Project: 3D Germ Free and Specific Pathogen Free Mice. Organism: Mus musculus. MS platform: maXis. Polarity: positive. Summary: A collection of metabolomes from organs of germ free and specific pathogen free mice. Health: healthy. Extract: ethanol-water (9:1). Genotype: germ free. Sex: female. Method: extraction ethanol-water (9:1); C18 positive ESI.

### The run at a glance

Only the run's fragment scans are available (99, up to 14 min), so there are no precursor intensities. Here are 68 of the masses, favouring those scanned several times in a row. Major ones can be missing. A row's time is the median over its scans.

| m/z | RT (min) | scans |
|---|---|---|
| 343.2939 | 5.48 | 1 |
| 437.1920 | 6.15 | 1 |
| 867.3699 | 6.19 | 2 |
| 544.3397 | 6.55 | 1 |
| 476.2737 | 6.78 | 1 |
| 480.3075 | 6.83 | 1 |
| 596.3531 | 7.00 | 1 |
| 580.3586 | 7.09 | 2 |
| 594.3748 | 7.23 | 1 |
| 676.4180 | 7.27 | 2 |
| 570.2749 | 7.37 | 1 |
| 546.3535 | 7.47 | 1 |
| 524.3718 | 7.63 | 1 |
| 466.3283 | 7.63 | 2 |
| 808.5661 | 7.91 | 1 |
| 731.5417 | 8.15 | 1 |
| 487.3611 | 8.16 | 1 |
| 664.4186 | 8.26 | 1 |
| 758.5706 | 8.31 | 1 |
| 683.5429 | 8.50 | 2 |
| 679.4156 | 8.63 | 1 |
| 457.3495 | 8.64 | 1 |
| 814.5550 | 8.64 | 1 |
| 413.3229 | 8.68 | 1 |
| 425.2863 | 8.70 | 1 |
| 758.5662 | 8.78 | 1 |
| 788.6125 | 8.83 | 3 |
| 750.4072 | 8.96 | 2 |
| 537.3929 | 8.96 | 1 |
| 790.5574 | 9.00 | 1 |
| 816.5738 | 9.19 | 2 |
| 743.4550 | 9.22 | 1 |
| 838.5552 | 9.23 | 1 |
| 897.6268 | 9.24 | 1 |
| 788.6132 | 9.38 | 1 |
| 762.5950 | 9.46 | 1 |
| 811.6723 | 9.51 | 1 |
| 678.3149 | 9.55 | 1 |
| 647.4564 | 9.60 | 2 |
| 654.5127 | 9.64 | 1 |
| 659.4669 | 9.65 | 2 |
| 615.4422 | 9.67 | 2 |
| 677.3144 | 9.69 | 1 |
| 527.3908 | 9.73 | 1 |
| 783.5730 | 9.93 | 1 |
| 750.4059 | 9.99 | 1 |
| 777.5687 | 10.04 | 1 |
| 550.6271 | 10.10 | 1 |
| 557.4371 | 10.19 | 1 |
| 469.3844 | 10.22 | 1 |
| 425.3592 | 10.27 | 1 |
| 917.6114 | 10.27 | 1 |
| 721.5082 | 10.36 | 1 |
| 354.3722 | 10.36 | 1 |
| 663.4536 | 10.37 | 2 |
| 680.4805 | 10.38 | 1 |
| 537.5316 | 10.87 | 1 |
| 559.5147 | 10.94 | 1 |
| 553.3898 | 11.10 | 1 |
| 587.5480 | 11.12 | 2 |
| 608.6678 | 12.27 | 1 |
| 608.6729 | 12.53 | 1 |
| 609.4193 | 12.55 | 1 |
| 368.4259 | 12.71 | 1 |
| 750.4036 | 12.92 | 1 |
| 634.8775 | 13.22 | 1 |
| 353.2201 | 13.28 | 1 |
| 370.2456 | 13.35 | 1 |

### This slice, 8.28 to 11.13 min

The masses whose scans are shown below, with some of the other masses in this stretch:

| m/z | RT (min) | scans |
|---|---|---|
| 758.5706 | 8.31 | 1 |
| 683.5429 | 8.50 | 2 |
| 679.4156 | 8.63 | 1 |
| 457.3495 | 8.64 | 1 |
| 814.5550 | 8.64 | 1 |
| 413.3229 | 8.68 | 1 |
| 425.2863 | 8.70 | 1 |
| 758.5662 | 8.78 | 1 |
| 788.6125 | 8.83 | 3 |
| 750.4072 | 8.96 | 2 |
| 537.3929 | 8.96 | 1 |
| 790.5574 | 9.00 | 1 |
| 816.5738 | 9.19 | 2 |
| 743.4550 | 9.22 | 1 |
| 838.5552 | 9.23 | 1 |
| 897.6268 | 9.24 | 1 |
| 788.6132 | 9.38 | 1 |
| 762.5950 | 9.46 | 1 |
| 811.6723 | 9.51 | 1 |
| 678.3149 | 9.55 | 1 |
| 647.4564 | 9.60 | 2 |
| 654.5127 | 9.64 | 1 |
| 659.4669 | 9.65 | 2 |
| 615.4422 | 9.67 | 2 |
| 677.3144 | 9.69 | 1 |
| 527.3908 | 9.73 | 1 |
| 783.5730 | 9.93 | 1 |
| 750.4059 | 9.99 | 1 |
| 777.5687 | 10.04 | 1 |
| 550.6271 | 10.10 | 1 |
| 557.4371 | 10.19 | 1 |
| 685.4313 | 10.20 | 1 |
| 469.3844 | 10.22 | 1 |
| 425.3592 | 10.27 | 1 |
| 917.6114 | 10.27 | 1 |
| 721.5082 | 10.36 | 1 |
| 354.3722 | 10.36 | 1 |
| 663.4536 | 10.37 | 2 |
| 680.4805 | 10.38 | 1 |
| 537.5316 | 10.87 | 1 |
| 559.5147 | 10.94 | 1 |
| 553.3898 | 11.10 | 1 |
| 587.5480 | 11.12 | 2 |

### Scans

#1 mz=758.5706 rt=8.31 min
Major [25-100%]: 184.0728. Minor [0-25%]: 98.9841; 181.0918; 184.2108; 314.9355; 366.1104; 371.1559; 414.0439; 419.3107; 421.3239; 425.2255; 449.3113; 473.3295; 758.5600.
PC 34:2, C42H80NO8P, [M+H]+; phosphatidylcholine by its class-specific fragments.
Fragment ions:
  98.9841 H4O4P+
  184.0728 C5H15NO4P+

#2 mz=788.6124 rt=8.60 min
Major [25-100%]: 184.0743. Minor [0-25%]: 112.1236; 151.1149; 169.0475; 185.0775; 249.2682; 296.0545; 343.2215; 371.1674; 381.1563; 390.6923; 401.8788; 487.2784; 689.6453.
Fragments are those of a phosphatidylcholine. Mass fits PC 36:1, C44H86NO8P, as [M+H]+.
Fragment ions:
  184.0743 C5H15NO4P+

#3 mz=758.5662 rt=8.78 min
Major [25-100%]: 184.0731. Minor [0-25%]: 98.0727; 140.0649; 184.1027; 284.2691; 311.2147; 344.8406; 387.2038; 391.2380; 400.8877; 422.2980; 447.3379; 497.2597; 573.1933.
PC 34:2, C42H80NO8P, [M+H]+; phosphatidylcholine by its class-specific fragments.
Fragment ions:
  184.0731 C5H15NO4P+
  391.2380 C23H36O3P+

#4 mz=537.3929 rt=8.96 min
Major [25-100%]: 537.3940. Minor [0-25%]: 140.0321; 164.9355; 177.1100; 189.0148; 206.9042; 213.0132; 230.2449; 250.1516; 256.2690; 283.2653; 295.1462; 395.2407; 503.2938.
Ion formula probably C35H53O4+. A better scan would help confirm this. Much of the strong signal is not assigned to this ion.

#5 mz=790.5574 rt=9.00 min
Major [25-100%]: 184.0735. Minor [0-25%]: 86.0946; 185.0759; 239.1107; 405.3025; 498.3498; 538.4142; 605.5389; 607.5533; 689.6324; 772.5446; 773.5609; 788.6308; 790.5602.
Tentatively the lipid PC 34:2;O2 (C42H80NO10P, [M+H]+). Confidence 0.65.
Fragment ions:
  184.0735 C5H15NO4P+
  772.5446 C42H79NO9P+
  790.5602 C42H81NO10P+ (precursor)

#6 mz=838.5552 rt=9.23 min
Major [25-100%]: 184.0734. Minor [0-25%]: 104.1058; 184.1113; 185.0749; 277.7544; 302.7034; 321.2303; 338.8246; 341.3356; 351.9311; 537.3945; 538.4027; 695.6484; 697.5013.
Ion formula probably C44H82NNaO10P+. This ion alone may not settle the call. Confidence 0.73.
Fragment ions:
  184.1113 C13H14N+

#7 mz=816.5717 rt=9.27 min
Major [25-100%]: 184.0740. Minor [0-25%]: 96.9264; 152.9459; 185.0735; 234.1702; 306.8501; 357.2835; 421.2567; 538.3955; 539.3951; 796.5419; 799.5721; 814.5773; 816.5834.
Likely the lipid PC 36:3;O2 (C44H82NO10P, [M+H]+). Confidence 0.75.
Fragment ions:
  184.0740 C5H15NO4P+
  234.1702 C11H24NO4+
  421.2567 C24H37O6+
  539.3951 C31H55O7+
  816.5834 C44H83NO10P+ (precursor)

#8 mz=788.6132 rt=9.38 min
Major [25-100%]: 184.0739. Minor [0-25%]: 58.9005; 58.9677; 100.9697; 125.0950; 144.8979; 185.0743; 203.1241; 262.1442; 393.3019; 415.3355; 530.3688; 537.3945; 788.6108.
Level 3: PC 36:1 | C44H86NO8P | [M+H]+. Sum composition; the individual chains are not resolved.
Fragment ions:
  184.0739 C5H15NO4P+
  262.1442 C15H20NO3+
  537.3945 C28H58O7P+
  788.6108 C44H87NO8P+ (precursor)

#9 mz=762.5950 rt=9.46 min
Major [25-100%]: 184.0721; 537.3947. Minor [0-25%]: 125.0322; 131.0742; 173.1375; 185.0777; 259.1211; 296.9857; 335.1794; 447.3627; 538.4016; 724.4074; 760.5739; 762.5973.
Ion formula probably C42H85NO8P+. A better scan would help confirm this. Confidence 0.84.
Fragment ions:
  537.3947 C28H58O7P+
  762.5973 C42H85NO8P+ (precursor)

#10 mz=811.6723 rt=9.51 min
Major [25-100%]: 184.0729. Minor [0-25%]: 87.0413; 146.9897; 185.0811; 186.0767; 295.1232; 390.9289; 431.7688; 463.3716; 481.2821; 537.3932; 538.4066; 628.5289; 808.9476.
Level 3: SM 42:3;O2 | C47H91N2O6P | [M+H]+.
Fragment ions:
  184.0729 C5H15NO4P+
  537.3932 C31H56NO4P+•

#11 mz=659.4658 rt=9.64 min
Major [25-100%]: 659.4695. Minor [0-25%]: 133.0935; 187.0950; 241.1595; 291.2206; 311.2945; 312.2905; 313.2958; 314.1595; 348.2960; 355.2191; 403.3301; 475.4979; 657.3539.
Ion formula probably C34H68NaO10+. This ion alone may not settle the call.

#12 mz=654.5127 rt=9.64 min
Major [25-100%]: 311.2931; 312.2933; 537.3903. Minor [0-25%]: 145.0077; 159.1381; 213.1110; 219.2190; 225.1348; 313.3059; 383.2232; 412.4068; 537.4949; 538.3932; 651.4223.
Ion formula probably C34H72NO10+. A better scan would help confirm this. Confidence 0.72.
Fragment ions:
  159.1381 C9H19O2+
  213.1110 C11H17O4+
  225.1348 C12H19NO3+•
  311.2931 C20H39O2+
  538.3932 C27H56NO9+

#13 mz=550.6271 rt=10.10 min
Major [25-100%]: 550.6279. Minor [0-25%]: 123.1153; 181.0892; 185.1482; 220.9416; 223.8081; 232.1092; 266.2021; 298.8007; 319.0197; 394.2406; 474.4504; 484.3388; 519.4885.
Ion formula probably C38H80N+. Much of the strong signal is not assigned to this ion.

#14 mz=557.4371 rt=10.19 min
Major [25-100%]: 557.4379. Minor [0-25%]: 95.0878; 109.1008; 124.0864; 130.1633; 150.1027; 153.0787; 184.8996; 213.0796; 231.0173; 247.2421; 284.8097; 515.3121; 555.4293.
Ion formula probably C30H62NaO7+. This ion alone may not settle the call.

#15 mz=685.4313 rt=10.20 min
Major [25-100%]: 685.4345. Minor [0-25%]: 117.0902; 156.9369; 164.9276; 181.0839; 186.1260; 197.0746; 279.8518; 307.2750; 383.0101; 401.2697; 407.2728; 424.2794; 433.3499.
Ion formula probably C42H63NaO4P+. This ion alone may not settle the call.

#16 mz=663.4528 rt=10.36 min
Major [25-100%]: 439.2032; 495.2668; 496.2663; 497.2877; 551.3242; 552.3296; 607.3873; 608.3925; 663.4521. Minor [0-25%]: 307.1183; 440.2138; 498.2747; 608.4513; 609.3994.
[M+H]+ of C42H63O4P; best candidate, uncertain: Tris(2,4-di-tert-butylphenyl)phosphate, CC(C)(C)c1ccc(OP(=O)(Oc2ccc(C(C)(C)C)cc2C(C)(C)C)Oc2ccc(C(C)(C)C)cc2C(C)(C)C)c(C(C)(C)C)c1.

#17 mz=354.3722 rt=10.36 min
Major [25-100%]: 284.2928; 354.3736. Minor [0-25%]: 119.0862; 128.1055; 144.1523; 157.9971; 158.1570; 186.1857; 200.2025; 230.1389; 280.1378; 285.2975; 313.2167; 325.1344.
Likely formula C23H47NO ([M+H]+, ion C23H48NO+).

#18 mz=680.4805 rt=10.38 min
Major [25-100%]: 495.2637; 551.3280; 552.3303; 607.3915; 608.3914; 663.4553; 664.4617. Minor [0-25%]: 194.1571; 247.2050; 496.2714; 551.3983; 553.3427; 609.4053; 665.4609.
Elutes with scan 16, and together they fit one molecule, C42H63O4P, as [M+H]+ there and [M+NH4]+ here. Tentatively Tris(2,4-di-tert-butylphenyl)phosphate, CC(C)(C)c1ccc(OP(=O)(Oc2ccc(C(C)(C)C)cc2C(C)(C)C)Oc2ccc(C(C)(C)C)cc2C(C)(C)C)c(C(C)(C)C)c1 or a related isomer (C42H63O4P, [M+NH4]+). Confidence 0.58. Class: Organic phosphoric acids and derivatives.
Candidates for C42H63O4P [M+NH4]+, with the chance of each:
  Tris(2,4-di-tert-butylphenyl)phosphate, CC(C)(C)c1ccc(OP(=O)(Oc2ccc(C(C)(C)C)cc2C(C)(C)C)Oc2ccc(C(C)(C)C)cc2C(C)(C)C)c(C(C)(C)C)c1 0.43
  not listed 0.57
Fragment ions:
  247.2050 C17H27O+
  495.2637 C30H40O4P+
  496.2714 C30H41O4P+•
  551.3280 C34H48O4P+
  553.3427 C34H50O4P+
  607.3915 C38H56O4P+
  609.4053 C38H58O4P+
  663.4553 C42H64O4P+
  664.4617 C42H65O4P+•

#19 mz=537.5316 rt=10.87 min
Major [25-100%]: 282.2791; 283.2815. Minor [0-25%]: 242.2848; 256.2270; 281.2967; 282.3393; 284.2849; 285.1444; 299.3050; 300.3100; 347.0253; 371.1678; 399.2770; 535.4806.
Likely formula C34H68N2O2 ([M+H]+, ion C34H69N2O2+). A better scan would help confirm this. Confidence 0.74.
Candidates for C34H68N2O2 [M+H]+, with the chance of each:
  N-[2-(hexadecanoylamino)ethyl]hexadecanamide, CCCCCCCCCCCCCCCC(=O)NCCNC(=O)CCCCCCCCCCCCCCC 0.16
  2-hexyl-N-[2-(2-hexyldecanoylamino)ethyl]decanamide, CCCCCCCCC(CCCCCC)C(=O)NCCNC(=O)C(CCCCCC)CCCCCCCC 0.03
  not listed 0.81
Fragment ions:
  242.2848 C16H36N+
  256.2270 C15H30NO2+
  281.2967 C18H37N2+
  282.2791 C18H36NO+
  299.3050 C18H39N2O+

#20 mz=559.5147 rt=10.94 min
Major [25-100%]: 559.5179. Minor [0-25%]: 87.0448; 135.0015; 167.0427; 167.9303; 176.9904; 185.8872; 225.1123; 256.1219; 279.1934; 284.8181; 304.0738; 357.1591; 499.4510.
Elutes with scan 19, and the two masses fit one molecule, C34H68N2O2, as [M+H]+ there and [M+Na]+ here. That would make the ion C34H68N2NaO2+.

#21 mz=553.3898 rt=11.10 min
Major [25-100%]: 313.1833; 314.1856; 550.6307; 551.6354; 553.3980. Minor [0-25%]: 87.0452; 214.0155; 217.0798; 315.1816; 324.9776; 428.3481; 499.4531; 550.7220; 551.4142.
Ion formula probably C30H58NaO5S+. A better scan would help confirm this. Much of the strong signal is not assigned to this ion.

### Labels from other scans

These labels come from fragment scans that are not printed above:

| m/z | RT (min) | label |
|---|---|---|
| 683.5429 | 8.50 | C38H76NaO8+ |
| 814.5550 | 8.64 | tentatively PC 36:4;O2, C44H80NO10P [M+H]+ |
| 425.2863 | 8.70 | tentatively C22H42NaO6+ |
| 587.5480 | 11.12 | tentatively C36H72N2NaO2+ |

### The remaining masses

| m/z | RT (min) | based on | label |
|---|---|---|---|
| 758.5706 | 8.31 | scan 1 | PC 34:2, C42H80NO8P [M+H]+ |
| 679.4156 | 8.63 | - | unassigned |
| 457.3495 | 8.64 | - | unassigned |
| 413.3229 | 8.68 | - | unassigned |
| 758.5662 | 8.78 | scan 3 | PC 34:2, C42H80NO8P [M+H]+ |
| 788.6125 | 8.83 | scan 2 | PC 36:1, C44H86NO8P [M+H]+ |
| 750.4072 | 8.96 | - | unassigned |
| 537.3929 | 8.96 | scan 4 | tentatively C35H53O4+ (the spectrum may be mixed) |
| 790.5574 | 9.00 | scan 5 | tentatively PC 34:2;O2, C42H80NO10P [M+H]+ |
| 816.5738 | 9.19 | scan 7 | likely PC 36:3;O2, C44H82NO10P [M+H]+ |
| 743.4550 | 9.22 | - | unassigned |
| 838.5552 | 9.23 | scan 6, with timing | probably [M+Na]+ of the molecule that gives 816.5738 (likely PC 36:3;O2) |
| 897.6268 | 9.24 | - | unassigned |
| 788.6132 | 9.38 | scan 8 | PC 36:1, C44H86NO8P [M+H]+ |
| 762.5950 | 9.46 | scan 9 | tentatively C42H85NO8P+ |
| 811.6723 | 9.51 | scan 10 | SM 42:3;O2, C47H91N2O6P [M+H]+ |
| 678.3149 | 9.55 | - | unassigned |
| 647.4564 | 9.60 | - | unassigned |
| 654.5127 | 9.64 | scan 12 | tentatively C34H72NO10+ |
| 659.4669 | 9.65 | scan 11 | tentatively C34H68NaO10+ |
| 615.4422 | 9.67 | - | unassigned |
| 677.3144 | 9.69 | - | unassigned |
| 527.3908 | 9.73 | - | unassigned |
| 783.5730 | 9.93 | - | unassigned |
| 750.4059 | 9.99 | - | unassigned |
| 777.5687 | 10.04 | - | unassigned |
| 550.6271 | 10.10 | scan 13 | tentatively C38H80N+ (the spectrum may be mixed) |
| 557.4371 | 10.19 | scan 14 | tentatively C30H62NaO7+ |
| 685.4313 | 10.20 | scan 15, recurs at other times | tentatively C42H63NaO4P+ (perhaps background, or a peak's tail) |
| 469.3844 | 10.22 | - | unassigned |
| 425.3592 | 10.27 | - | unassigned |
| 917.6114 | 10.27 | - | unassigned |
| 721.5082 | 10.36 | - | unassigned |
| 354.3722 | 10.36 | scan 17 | probably C23H47NO [M+H]+ |
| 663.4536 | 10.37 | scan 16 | tentatively Tris(2,4-di-tert-butylphenyl)phosphate, C42H63O4P [M+H]+, usually a lab contaminant |
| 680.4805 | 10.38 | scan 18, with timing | probably [M+NH4]+ of the molecule that gives 663.4536 (tentatively Tris(2,4-di-tert-butylphenyl)phosphate), usually a lab contaminant |
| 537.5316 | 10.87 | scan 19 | probably C34H68N2O2 [M+H]+ |
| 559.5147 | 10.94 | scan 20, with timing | probably [M+Na]+ of the molecule that gives 537.5316 (C34H68N2O2) |
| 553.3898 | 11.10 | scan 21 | tentatively C30H58NaO5S+ (the spectrum may be mixed) |

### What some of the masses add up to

- At 9.19 min, 2 masses probably come from one molecule, likely PC 36:3;O2 (C44H82NO10P): 816.5738 [M+H]+ and 838.5552 [M+Na]+.
- At 10.37 min, 2 masses probably come from one molecule, tentatively Tris(2,4-di-tert-butylphenyl)phosphate (C42H63O4P), usually a lab contaminant: 663.4536 [M+H]+ and 680.4805 [M+NH4]+.
- At 10.87 min, 2 masses probably come from one molecule, C34H68N2O2: 537.5316 [M+H]+ and 559.5147 [M+Na]+.